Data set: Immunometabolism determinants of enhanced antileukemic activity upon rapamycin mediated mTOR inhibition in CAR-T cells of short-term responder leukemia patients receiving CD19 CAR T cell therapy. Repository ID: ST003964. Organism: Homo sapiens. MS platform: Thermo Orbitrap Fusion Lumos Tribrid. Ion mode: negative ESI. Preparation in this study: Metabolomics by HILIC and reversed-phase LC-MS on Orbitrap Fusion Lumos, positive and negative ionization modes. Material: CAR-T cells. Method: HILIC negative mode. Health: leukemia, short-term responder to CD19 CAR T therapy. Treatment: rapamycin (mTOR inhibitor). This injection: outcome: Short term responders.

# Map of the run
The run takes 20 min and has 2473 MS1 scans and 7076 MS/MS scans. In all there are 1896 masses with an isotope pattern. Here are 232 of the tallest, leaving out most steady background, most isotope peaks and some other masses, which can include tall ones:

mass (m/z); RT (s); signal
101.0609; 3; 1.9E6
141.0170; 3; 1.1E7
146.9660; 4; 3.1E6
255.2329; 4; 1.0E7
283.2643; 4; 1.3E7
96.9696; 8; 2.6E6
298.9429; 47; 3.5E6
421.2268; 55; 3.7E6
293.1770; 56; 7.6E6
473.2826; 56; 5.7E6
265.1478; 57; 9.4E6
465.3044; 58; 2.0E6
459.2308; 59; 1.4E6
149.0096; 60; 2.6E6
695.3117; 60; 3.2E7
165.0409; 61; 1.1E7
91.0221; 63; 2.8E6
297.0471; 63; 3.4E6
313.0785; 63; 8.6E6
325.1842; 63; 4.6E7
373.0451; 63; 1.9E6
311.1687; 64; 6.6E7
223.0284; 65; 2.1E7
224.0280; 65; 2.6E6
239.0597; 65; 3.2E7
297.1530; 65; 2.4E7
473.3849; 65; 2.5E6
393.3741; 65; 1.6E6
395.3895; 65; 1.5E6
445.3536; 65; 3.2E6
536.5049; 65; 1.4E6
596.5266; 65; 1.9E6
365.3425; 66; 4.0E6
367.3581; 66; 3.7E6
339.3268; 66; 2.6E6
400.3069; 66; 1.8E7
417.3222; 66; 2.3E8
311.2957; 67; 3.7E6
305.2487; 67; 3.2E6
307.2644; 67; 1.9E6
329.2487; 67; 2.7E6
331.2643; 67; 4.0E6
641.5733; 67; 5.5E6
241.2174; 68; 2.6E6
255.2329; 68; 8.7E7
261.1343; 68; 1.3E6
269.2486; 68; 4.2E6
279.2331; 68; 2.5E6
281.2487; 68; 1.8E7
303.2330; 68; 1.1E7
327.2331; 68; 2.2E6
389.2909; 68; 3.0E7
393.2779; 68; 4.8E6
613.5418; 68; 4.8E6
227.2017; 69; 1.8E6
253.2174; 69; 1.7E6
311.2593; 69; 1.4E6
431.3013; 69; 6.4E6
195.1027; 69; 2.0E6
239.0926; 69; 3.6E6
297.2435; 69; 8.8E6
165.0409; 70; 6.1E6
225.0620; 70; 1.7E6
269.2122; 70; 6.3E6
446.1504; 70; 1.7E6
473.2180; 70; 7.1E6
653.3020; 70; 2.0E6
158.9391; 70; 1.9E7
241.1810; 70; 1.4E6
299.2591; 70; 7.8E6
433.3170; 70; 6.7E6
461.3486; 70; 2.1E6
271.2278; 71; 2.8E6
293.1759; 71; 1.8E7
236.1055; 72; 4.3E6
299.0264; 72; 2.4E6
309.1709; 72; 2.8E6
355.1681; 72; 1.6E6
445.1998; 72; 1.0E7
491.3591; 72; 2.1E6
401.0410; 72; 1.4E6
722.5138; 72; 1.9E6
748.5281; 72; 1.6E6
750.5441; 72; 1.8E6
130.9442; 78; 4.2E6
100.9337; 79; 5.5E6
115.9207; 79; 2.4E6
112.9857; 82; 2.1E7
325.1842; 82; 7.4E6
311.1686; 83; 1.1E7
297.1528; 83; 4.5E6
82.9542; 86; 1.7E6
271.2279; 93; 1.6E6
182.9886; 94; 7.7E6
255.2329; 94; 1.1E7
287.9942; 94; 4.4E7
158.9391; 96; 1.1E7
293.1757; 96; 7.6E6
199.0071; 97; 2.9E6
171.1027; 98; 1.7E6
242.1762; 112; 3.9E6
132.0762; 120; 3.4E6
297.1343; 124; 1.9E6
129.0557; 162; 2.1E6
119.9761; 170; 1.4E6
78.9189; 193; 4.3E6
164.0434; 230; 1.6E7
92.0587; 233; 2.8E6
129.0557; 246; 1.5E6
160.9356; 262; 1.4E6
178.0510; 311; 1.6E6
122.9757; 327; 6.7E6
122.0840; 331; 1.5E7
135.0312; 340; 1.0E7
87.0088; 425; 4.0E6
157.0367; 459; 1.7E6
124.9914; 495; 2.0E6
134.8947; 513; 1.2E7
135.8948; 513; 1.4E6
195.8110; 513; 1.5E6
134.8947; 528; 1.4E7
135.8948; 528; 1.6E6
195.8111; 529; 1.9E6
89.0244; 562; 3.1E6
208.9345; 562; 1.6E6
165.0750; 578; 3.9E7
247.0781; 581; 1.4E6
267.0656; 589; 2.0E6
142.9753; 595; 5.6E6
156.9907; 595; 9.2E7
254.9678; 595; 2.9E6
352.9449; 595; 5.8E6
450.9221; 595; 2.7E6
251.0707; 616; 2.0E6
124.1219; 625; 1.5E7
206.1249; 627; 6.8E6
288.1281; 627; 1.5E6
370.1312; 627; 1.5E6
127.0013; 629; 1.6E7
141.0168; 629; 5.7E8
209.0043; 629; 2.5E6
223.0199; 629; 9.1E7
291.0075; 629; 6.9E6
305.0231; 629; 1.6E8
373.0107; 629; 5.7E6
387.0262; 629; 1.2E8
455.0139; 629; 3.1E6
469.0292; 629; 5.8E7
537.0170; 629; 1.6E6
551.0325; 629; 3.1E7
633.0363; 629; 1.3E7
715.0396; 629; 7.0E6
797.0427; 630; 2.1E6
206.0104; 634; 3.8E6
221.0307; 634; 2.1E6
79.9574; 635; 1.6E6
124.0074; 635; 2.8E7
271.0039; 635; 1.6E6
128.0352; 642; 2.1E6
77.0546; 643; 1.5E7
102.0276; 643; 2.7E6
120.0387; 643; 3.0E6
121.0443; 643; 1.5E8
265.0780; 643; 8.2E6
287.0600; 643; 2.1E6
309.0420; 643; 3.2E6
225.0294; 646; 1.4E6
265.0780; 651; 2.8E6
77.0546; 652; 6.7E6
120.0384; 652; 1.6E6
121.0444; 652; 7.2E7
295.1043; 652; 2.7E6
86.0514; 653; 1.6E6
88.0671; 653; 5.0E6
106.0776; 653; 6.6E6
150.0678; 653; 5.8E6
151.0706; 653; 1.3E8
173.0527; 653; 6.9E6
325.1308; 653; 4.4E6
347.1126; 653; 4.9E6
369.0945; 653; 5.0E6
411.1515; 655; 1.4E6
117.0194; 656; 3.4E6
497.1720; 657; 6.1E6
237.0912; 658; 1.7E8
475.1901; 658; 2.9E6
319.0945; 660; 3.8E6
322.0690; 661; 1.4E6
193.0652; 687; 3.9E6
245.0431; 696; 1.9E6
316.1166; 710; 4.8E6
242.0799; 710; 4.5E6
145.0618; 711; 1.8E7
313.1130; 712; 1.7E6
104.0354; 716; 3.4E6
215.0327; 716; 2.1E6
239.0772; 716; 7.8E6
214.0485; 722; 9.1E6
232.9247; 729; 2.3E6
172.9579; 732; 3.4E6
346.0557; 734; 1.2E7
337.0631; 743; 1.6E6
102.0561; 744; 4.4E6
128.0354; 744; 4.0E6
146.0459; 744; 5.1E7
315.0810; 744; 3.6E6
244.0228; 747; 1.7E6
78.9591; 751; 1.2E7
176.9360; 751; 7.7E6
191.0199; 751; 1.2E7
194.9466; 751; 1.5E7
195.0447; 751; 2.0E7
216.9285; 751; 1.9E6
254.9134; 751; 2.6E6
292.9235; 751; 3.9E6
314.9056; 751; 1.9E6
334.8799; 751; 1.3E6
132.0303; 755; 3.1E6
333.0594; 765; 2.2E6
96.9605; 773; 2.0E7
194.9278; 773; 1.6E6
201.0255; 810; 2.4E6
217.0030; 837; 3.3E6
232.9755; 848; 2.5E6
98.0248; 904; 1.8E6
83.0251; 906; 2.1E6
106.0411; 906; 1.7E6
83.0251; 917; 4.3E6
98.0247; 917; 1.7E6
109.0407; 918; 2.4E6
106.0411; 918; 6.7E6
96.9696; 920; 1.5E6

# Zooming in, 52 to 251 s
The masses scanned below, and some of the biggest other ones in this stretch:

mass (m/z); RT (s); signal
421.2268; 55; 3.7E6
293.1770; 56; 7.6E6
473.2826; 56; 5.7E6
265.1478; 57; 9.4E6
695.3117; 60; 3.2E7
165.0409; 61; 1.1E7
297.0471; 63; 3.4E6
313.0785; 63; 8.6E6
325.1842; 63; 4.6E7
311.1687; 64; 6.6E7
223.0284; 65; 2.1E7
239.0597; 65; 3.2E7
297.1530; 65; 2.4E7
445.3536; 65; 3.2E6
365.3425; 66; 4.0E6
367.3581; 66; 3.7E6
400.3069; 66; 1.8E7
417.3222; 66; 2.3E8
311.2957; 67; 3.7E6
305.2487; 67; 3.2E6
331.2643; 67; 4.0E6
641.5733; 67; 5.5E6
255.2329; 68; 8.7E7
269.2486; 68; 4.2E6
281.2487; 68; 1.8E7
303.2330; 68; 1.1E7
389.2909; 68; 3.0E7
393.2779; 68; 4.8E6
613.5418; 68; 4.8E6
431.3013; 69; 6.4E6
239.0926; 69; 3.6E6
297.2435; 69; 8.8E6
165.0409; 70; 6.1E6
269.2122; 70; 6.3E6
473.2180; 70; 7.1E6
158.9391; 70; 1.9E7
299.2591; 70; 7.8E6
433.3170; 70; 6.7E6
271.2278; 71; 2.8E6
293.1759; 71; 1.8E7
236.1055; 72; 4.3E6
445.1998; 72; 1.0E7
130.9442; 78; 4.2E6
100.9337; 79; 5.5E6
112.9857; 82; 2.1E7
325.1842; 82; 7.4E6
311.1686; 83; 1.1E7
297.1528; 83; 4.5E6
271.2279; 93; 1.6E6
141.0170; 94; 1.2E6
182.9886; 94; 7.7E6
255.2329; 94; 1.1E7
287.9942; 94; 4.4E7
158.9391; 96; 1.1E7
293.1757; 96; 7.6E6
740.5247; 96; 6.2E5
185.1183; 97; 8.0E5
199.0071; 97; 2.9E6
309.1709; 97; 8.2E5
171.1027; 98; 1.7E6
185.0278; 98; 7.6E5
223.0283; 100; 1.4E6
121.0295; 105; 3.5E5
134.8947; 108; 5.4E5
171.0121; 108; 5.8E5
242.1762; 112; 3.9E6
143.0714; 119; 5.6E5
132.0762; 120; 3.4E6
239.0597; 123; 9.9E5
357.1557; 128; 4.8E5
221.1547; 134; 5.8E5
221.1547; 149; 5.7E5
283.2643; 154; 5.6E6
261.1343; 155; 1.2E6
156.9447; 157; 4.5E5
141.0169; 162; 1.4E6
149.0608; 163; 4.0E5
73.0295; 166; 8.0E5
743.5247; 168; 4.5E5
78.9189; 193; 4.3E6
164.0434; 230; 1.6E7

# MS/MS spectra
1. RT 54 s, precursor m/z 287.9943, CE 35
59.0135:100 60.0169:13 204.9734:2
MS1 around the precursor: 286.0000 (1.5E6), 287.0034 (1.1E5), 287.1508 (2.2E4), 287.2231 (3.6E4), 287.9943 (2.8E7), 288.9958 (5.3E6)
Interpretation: Low-mass fragments fit 59.0135 C2H3O2-. Ranked ion formulas (unconfirmed): C8H8N3O5P2- 0.11.

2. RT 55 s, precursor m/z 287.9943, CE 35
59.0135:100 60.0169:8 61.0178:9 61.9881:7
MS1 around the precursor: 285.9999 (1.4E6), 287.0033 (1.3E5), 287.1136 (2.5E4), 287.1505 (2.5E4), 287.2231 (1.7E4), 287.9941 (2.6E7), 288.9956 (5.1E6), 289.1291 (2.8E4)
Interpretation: Low-mass fragments fit 59.0135 C2H3O2-. Ranked ion formulas (unconfirmed): C8H8N3O5P2- 0.25.

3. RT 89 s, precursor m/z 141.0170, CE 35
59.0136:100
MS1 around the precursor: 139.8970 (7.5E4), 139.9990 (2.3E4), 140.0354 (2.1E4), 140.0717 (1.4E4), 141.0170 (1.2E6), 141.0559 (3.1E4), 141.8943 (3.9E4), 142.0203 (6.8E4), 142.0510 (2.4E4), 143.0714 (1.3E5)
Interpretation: Probably not a sample metabolite as such: salt cluster ion, C4H6O4Na-.

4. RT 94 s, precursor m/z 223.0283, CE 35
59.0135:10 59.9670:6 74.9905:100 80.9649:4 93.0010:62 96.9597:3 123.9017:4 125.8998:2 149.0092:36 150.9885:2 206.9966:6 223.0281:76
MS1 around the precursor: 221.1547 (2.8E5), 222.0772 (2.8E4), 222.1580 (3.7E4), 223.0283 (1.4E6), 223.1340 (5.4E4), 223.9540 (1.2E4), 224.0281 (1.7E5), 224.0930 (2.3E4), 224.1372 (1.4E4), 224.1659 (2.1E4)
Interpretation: Formula only (level 4): ion C7H11O6S-; adduct uncertain.
Assigned peaks:
- 223.0281: C7H11O6S- (precursor)
- 206.9966: C6H7O6S- (CH4 lost)
- 149.0092: C4H5O6- (C3H6S lost)
- 93.0010: C2H5O2S-
- 74.9905: C2H3OS-
- 59.0135: C2H3O2-

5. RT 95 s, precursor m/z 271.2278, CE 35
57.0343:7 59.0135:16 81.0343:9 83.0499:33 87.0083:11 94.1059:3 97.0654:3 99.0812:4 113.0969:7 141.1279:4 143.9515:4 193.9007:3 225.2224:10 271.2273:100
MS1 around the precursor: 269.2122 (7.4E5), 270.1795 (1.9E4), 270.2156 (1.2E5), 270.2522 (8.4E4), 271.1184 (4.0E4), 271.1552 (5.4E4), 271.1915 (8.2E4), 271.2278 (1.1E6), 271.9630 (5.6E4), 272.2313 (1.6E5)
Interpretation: Ion formula C16H31O3-; adduct and structure open. Likely class: Fatty Acyls.
Assigned peaks:
- 271.2273: C16H31O3- (precursor)
- 225.2224: C15H29O- (CH2O2 lost)
- 141.1279: C9H17O-
- 113.0969: C7H13O-
- 99.0812: C6H11O-
- 97.0654: C6H9O-
- 87.0083: C3H3O3-
- 83.0499: C5H7O-
- 81.0343: C5H5O-
- 59.0135: C2H3O2-
- 57.0343: C3H5O-

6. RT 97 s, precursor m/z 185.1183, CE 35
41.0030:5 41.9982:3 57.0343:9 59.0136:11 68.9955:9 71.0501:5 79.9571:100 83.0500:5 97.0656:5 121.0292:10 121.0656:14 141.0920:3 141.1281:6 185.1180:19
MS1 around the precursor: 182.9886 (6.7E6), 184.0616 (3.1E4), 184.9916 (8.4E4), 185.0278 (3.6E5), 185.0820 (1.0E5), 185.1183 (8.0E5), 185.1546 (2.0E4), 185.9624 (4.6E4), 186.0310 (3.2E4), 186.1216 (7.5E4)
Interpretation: Ion formula C10H17O3-; adduct and structure open. Much of the strong signal is not assigned to this ion.

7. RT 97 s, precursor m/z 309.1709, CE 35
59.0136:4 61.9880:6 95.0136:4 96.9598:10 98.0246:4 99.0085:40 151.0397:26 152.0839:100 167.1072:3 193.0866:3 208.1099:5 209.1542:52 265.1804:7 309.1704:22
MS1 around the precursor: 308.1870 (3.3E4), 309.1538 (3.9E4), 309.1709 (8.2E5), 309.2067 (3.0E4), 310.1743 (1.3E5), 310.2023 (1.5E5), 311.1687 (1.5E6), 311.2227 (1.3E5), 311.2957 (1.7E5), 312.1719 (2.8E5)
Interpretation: Ion formula C17H25O5-; adduct and structure open.
Assigned peaks:
- 309.1704: C17H25O5- (precursor)
- 265.1804: C16H25O3- (CO2 lost)
- 209.1542: C13H21O2-
- 152.0839: C9H12O2-•
- 151.0397: C8H7O3-
- 99.0085: C4H3O3-

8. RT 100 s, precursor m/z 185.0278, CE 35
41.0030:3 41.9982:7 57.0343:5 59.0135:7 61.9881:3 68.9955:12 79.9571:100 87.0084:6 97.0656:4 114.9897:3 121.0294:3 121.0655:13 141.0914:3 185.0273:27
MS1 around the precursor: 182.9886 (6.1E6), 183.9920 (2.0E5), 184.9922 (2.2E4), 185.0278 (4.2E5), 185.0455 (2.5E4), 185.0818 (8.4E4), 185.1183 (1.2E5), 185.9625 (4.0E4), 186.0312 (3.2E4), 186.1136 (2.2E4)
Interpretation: Ranked ion formulas (unconfirmed): C8H9O3S- 0.94. Top candidate: [M-H]- of C8H10O3S. Assuming C8H9O3S-: fragment formulas: 121.0655 C8H9O-, 97.0656 C6H9O-, 87.0084 C3H3O3-, 59.0135 C2H3O2-, 57.0343 C3H5O-.

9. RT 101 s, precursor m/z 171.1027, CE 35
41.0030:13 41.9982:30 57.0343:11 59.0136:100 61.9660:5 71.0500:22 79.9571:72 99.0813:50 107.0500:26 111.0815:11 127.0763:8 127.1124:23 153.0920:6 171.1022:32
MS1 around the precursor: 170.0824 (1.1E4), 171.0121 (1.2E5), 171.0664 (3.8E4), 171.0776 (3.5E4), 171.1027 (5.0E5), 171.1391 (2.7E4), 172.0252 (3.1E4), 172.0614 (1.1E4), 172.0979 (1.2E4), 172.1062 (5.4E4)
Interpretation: Ion formula C9H15O3-; adduct and structure open.
Assigned peaks:
- 171.1022: C9H15O3- (precursor)
- 153.0920: C9H13O2- (H2O lost)
- 127.1124: C8H15O- (CO2 lost)
- 127.0763: C7H11O2- (C2H4O lost)
- 111.0815: C7H11O- (C2H4O2 lost)
- 107.0500: C7H7O-
- 99.0813: C6H11O- (C3H4O2 lost)
- 71.0500: C4H7O-
- 59.0136: C2H3O2-
- 57.0343: C3H5O-
- 41.0030: C2HO-

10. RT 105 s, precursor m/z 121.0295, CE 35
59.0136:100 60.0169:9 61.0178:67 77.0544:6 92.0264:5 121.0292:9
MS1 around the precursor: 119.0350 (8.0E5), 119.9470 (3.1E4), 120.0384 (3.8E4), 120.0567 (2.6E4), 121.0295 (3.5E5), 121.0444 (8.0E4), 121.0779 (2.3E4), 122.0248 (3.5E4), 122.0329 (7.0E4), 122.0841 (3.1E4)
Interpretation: Likely formula C7H6O2 ([M-H]-, ion C7H5O2-).

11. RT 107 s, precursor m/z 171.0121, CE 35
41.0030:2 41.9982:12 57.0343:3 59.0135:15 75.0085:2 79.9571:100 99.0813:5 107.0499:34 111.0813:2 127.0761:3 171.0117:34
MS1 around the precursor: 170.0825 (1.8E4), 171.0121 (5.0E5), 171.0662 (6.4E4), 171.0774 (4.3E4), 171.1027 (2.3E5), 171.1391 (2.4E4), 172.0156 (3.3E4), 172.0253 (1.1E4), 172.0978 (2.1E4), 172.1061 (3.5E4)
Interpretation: Ion formula C7H7O3S-; adduct and structure open. Likely class: Benzene and substituted derivatives.
Assigned peaks:
- 171.0117: C7H7O3S- (precursor)
- 107.0499: C7H7O- (O2S lost)
- 59.0135: C2H3O2-

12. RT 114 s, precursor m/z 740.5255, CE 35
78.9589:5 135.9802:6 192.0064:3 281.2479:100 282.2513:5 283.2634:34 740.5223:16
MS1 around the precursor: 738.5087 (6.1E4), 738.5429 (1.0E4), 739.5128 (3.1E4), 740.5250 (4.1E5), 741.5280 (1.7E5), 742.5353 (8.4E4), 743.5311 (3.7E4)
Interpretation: Likely formula C41H76NO8P ([M-H]-, ion C41H75NO8P-). Likely class: Glycerophospholipids.
Possible structures for C41H76NO8P [M-H]- (probability):
- 0.21 CCCCCCCCC=CCCCCCCCC(=O)OC(COC(=O)CCCCCCCCCCCCCCCCC)COP(=O)(O)OCC#N (in silico)
- 0.79 not listed
Assigned peaks:
- 740.5223: C41H75NO8P- (precursor)
- 283.2634: C18H35O2-
- 281.2479: C18H33O2-
- 135.9802: C2H3NO4P-
- 78.9589: O3P-

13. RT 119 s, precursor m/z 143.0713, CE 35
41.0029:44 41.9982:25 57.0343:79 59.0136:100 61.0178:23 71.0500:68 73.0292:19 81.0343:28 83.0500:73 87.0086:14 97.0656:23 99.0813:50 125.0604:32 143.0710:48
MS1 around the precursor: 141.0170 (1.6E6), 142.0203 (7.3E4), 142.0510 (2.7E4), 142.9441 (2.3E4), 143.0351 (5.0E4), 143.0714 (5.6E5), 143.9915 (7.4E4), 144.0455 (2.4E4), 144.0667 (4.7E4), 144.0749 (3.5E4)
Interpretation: Ion formula C7H11O3-; adduct and structure open.
Assigned peaks:
- 143.0710: C7H11O3- (precursor)
- 125.0604: C7H9O2- (H2O lost)
- 99.0813: C6H11O- (CO2 lost)
- 97.0656: C6H9O- (CH2O2 lost)
- 87.0086: C3H3O3- (C4H8 lost)
- 83.0500: C5H7O- (C2H4O2 lost)
- 81.0343: C5H5O- (C2H6O2 lost)
- 73.0292: C3H5O2- (C4H6O lost)
- 71.0500: C4H7O- (C3H4O2 lost)
- 59.0136: C2H3O2- (C5H8O lost)
- 57.0343: C3H5O- (C4H6O2 lost)
- 41.0029: C2HO-

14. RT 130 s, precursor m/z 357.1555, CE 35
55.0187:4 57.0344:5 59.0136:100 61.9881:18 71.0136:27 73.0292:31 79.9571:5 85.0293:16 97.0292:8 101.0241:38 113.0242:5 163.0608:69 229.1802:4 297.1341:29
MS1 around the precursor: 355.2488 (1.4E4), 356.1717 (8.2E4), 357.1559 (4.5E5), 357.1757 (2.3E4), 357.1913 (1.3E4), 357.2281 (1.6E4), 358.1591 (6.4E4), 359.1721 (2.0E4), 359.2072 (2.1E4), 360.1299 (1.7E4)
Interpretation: Ion formula C17H25O8-; adduct and structure open.
Assigned peaks:
- 297.1341: C15H21O6- (C2H4O2 lost)
- 163.0608: C6H11O5-
- 113.0242: C5H5O3-
- 101.0241: C4H5O3-
- 97.0292: C5H5O2-
- 85.0293: C4H5O2-
- 73.0292: C3H5O2-
- 71.0136: C3H3O2-
- 59.0136: C2H3O2-
- 57.0344: C3H5O-
- 55.0187: C3H3O-

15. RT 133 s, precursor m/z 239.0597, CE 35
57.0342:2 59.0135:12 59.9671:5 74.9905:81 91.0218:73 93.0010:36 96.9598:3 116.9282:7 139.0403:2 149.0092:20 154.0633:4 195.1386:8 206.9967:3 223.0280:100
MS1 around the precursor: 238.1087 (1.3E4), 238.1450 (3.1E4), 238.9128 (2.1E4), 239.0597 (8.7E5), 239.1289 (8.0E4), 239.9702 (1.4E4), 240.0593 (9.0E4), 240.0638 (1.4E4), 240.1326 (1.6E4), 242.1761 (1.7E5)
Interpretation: Formula C8H16O6S ([M-H]-), rings plus double bonds: 1. No structure assigned.
Assigned peaks:
- 223.0280: C7H11O6S- (CH4 lost)
- 149.0092: C4H5O6- (C4H10S lost)
- 93.0010: C2H5O2S-
- 91.0218: C3H7OS-
- 74.9905: C2H3OS-
- 59.0135: C2H3O2-

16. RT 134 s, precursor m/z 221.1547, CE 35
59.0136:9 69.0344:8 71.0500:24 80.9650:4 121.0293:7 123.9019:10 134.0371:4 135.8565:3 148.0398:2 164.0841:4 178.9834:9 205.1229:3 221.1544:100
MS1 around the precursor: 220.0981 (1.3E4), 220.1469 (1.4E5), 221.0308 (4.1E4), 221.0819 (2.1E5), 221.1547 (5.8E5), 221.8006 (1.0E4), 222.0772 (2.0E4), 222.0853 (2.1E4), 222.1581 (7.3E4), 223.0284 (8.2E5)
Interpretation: Likely formula C14H22O2 ([M-H]-, ion C14H21O2-).
Assigned peaks:
- 221.1544: C14H21O2- (precursor)
- 205.1229: C13H17O2- (CH4 lost)
- 164.0841: C10H12O2-•
- 121.0293: C7H5O2-
- 71.0500: C4H7O-
- 69.0344: C4H5O-
- 59.0136: C2H3O2-

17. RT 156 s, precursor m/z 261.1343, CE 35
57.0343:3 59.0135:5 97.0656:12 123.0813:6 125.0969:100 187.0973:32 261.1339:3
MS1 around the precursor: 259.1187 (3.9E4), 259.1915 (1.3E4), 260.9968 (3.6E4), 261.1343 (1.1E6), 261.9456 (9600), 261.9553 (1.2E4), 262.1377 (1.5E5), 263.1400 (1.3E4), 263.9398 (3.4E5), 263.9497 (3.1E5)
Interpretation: Ion formula C12H21O6-; adduct and structure open. Likely class: Hydroxy acids and derivatives.
Assigned peaks:
- 261.1339: C12H21O6- (precursor)
- 187.0973: C9H15O4- (C3H6O2 lost)
- 125.0969: C8H13O-
- 123.0813: C8H11O-
- 97.0656: C6H9O-
- 59.0135: C2H3O2-

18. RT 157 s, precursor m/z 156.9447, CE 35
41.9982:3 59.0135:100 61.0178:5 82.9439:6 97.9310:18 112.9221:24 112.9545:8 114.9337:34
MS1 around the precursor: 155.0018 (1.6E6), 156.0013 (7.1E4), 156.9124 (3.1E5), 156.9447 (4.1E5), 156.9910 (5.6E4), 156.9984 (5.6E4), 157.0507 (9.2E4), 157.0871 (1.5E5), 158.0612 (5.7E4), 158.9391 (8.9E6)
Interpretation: Probably not a sample metabolite as such: nickel adduct ion, NiC5H2NNa-. The spectrum may be mixed.

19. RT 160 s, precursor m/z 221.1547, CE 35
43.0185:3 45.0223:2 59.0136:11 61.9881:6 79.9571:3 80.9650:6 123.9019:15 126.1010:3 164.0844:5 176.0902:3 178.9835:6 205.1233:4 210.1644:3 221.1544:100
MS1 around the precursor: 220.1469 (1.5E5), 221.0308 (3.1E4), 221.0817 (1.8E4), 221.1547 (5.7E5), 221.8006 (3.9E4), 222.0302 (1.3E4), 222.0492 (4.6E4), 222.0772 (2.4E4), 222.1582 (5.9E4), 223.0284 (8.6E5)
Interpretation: Ion formula C14H21O2-; adduct and structure open.

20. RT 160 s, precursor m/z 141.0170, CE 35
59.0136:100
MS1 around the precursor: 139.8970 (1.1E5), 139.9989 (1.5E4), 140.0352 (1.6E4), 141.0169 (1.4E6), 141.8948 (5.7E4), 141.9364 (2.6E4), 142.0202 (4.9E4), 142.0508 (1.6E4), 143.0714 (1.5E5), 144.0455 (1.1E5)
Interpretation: Ion formula C4H6NaO4-; adduct and structure open. Another ion of the same compound would help confirm this.
Assigned peaks:
- 59.0136: C2H3O2- (C2H3NaO2 lost)

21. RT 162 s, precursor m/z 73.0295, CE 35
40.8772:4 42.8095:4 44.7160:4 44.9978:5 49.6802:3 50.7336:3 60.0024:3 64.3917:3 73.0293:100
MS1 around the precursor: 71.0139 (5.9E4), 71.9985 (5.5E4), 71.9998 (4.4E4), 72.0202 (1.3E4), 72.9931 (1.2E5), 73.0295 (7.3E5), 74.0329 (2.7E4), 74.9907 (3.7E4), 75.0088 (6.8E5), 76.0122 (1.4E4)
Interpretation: Ion formula C3H5O2-; adduct and structure open.

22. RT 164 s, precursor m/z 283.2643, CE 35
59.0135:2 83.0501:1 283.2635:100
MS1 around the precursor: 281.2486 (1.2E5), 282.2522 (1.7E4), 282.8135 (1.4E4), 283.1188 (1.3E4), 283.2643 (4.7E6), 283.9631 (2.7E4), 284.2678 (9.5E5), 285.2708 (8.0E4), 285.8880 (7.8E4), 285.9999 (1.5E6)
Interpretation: Likely formula C18H36O2 ([M-H]-, ion C18H35O2-). This scan alone may not settle the call.
Possible structures for C18H36O2 [M-H]- (probability):
- 0.31 Palmityl acetate, CCCCCCCCCCCCCCCCOC(C)=O
- 0.69 not listed
Assigned peaks:
- 283.2635: C18H35O2- (precursor)
- 83.0501: C5H7O-
- 59.0135: C2H3O2-

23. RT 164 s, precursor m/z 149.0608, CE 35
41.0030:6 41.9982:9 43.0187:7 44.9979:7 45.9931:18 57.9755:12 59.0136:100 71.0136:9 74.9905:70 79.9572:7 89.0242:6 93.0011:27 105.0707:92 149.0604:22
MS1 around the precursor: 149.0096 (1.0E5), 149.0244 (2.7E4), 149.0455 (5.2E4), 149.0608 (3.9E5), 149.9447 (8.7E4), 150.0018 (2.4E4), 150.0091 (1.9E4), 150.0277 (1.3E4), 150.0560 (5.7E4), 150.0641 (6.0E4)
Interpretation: Likely formula C9H10O2 ([M-H]-, ion C9H9O2-).
Assigned peaks:
- 149.0604: C9H9O2- (precursor)
- 105.0707: C8H9- (CO2 lost)
- 71.0136: C3H3O2- (C6H6 lost)
- 59.0136: C2H3O2- (C7H6 lost)
- 44.9979: CHO2-
- 43.0187: C2H3O-
- 41.0030: C2HO-

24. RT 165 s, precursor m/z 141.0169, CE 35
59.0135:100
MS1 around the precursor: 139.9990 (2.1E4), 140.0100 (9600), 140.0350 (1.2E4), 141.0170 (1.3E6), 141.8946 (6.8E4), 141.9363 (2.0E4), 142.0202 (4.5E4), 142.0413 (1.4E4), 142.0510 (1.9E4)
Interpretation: Probably not a sample metabolite as such: salt cluster ion, C4H6O4Na-. This scan alone may not settle the call.

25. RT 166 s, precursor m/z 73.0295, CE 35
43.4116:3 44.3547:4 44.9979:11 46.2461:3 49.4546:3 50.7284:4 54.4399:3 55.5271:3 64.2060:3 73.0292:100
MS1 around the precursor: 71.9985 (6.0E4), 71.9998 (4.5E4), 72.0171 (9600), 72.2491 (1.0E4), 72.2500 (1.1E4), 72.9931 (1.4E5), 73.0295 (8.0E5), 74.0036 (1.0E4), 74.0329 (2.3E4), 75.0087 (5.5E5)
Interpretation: Ion formula C3H5O2-; adduct and structure open. This scan alone may not settle the call.

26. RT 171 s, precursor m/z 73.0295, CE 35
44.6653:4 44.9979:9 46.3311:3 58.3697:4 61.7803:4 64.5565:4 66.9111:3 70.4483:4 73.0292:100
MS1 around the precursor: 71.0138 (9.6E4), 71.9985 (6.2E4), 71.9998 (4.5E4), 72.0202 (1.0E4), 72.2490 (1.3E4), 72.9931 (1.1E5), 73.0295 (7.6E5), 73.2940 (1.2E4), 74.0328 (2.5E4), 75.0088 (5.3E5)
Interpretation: Ion formula C3H5O2-; adduct and structure open.

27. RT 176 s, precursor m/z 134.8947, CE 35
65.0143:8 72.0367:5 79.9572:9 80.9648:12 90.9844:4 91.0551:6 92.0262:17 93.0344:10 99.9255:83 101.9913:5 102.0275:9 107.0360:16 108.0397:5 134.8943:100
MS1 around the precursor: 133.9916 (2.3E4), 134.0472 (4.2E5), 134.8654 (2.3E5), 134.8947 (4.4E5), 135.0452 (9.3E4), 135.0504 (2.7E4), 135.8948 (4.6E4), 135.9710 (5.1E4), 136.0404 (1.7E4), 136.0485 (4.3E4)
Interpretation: Not annotated.

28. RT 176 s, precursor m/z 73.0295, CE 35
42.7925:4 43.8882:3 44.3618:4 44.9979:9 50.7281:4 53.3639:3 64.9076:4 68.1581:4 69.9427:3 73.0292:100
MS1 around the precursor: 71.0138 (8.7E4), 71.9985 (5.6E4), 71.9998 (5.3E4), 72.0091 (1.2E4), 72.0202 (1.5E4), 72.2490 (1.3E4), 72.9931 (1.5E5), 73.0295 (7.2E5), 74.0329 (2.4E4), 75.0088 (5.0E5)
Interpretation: Ion formula C3H5O2-; adduct and structure open.

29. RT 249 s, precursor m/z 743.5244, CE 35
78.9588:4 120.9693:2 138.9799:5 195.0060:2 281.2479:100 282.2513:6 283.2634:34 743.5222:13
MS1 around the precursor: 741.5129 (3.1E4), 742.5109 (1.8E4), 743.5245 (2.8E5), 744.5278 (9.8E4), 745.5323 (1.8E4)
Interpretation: Formula only (level 4): C41H77O9P, [M-H]-.
Assigned peaks:
- 743.5222: C41H76O9P- (precursor)
- 283.2634: C18H35O2-
- 281.2479: C18H33O2-
- 138.9799: C2H4O5P-

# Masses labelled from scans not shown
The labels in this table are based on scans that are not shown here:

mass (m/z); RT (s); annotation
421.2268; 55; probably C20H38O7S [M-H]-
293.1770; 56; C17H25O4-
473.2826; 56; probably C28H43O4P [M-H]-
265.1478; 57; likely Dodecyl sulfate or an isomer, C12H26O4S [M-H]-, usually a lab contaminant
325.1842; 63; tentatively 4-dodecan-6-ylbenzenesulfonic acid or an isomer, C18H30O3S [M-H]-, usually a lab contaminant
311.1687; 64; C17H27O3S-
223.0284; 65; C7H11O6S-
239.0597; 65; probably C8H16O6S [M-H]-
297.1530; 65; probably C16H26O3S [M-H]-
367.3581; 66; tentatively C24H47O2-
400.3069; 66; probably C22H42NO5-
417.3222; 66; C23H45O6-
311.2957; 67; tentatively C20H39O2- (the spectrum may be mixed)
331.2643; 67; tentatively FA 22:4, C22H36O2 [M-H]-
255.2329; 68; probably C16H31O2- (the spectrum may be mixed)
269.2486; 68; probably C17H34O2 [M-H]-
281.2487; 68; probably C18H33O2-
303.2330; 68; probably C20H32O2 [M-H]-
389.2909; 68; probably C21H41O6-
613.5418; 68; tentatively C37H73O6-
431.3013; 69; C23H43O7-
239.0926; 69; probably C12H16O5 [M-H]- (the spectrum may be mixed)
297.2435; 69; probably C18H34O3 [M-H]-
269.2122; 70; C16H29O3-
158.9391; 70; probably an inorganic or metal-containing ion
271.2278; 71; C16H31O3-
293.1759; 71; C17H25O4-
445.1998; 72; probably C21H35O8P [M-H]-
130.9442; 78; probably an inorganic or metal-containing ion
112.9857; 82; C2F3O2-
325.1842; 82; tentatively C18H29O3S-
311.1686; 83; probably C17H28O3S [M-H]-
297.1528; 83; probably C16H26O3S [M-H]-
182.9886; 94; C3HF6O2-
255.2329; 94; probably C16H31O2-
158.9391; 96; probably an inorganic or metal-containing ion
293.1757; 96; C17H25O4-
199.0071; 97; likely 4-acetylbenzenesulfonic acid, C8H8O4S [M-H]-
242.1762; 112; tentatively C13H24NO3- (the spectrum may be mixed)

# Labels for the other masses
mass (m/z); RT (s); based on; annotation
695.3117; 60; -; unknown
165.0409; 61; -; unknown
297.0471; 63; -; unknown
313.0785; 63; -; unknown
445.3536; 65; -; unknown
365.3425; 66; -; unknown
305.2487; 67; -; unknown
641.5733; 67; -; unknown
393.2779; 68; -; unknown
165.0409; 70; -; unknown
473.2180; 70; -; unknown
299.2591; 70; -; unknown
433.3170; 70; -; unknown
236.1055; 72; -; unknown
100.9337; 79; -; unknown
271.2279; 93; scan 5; C16H31O3-
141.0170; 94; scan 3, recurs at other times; probably a salt cluster ion (perhaps background, or a peak's tail)
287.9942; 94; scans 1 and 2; unknown
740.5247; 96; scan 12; probably C41H76NO8P [M-H]-
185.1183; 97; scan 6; probably C10H17O3- (the spectrum may be mixed)
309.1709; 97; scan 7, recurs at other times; C17H25O5- (perhaps background, or a peak's tail)
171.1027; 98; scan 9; C9H15O3-
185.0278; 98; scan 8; unknown
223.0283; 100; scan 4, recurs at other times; C7H11O6S- (perhaps background, or a peak's tail)
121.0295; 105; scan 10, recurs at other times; probably C7H6O2 [M-H]- (perhaps background, or a peak's tail)
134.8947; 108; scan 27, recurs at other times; unknown (perhaps background, or a peak's tail)
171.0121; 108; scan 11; C7H7O3S-
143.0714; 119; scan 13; C7H11O3-
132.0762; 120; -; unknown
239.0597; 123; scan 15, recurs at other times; probably C8H16O6S [M-H]- (perhaps background, or a peak's tail)
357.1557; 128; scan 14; C17H25O8-
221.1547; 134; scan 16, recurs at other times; probably C14H22O2 [M-H]- (perhaps background, or a peak's tail)
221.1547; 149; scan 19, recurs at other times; probably C14H21O2- (perhaps background, or a peak's tail)
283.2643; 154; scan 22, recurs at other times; probably C18H36O2 [M-H]- (perhaps background, or a peak's tail)
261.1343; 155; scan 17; C12H21O6-
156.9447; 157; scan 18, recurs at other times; probably a nickel adduct ion (perhaps background, or a peak's tail)
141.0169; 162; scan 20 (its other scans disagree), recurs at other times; probably C4H6NaO4- (perhaps background, or a peak's tail)
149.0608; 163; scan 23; probably C9H10O2 [M-H]-
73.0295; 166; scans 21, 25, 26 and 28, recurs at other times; probably C3H5O2- (perhaps background, or a peak's tail)
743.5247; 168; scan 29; probably C41H77O9P [M-H]-
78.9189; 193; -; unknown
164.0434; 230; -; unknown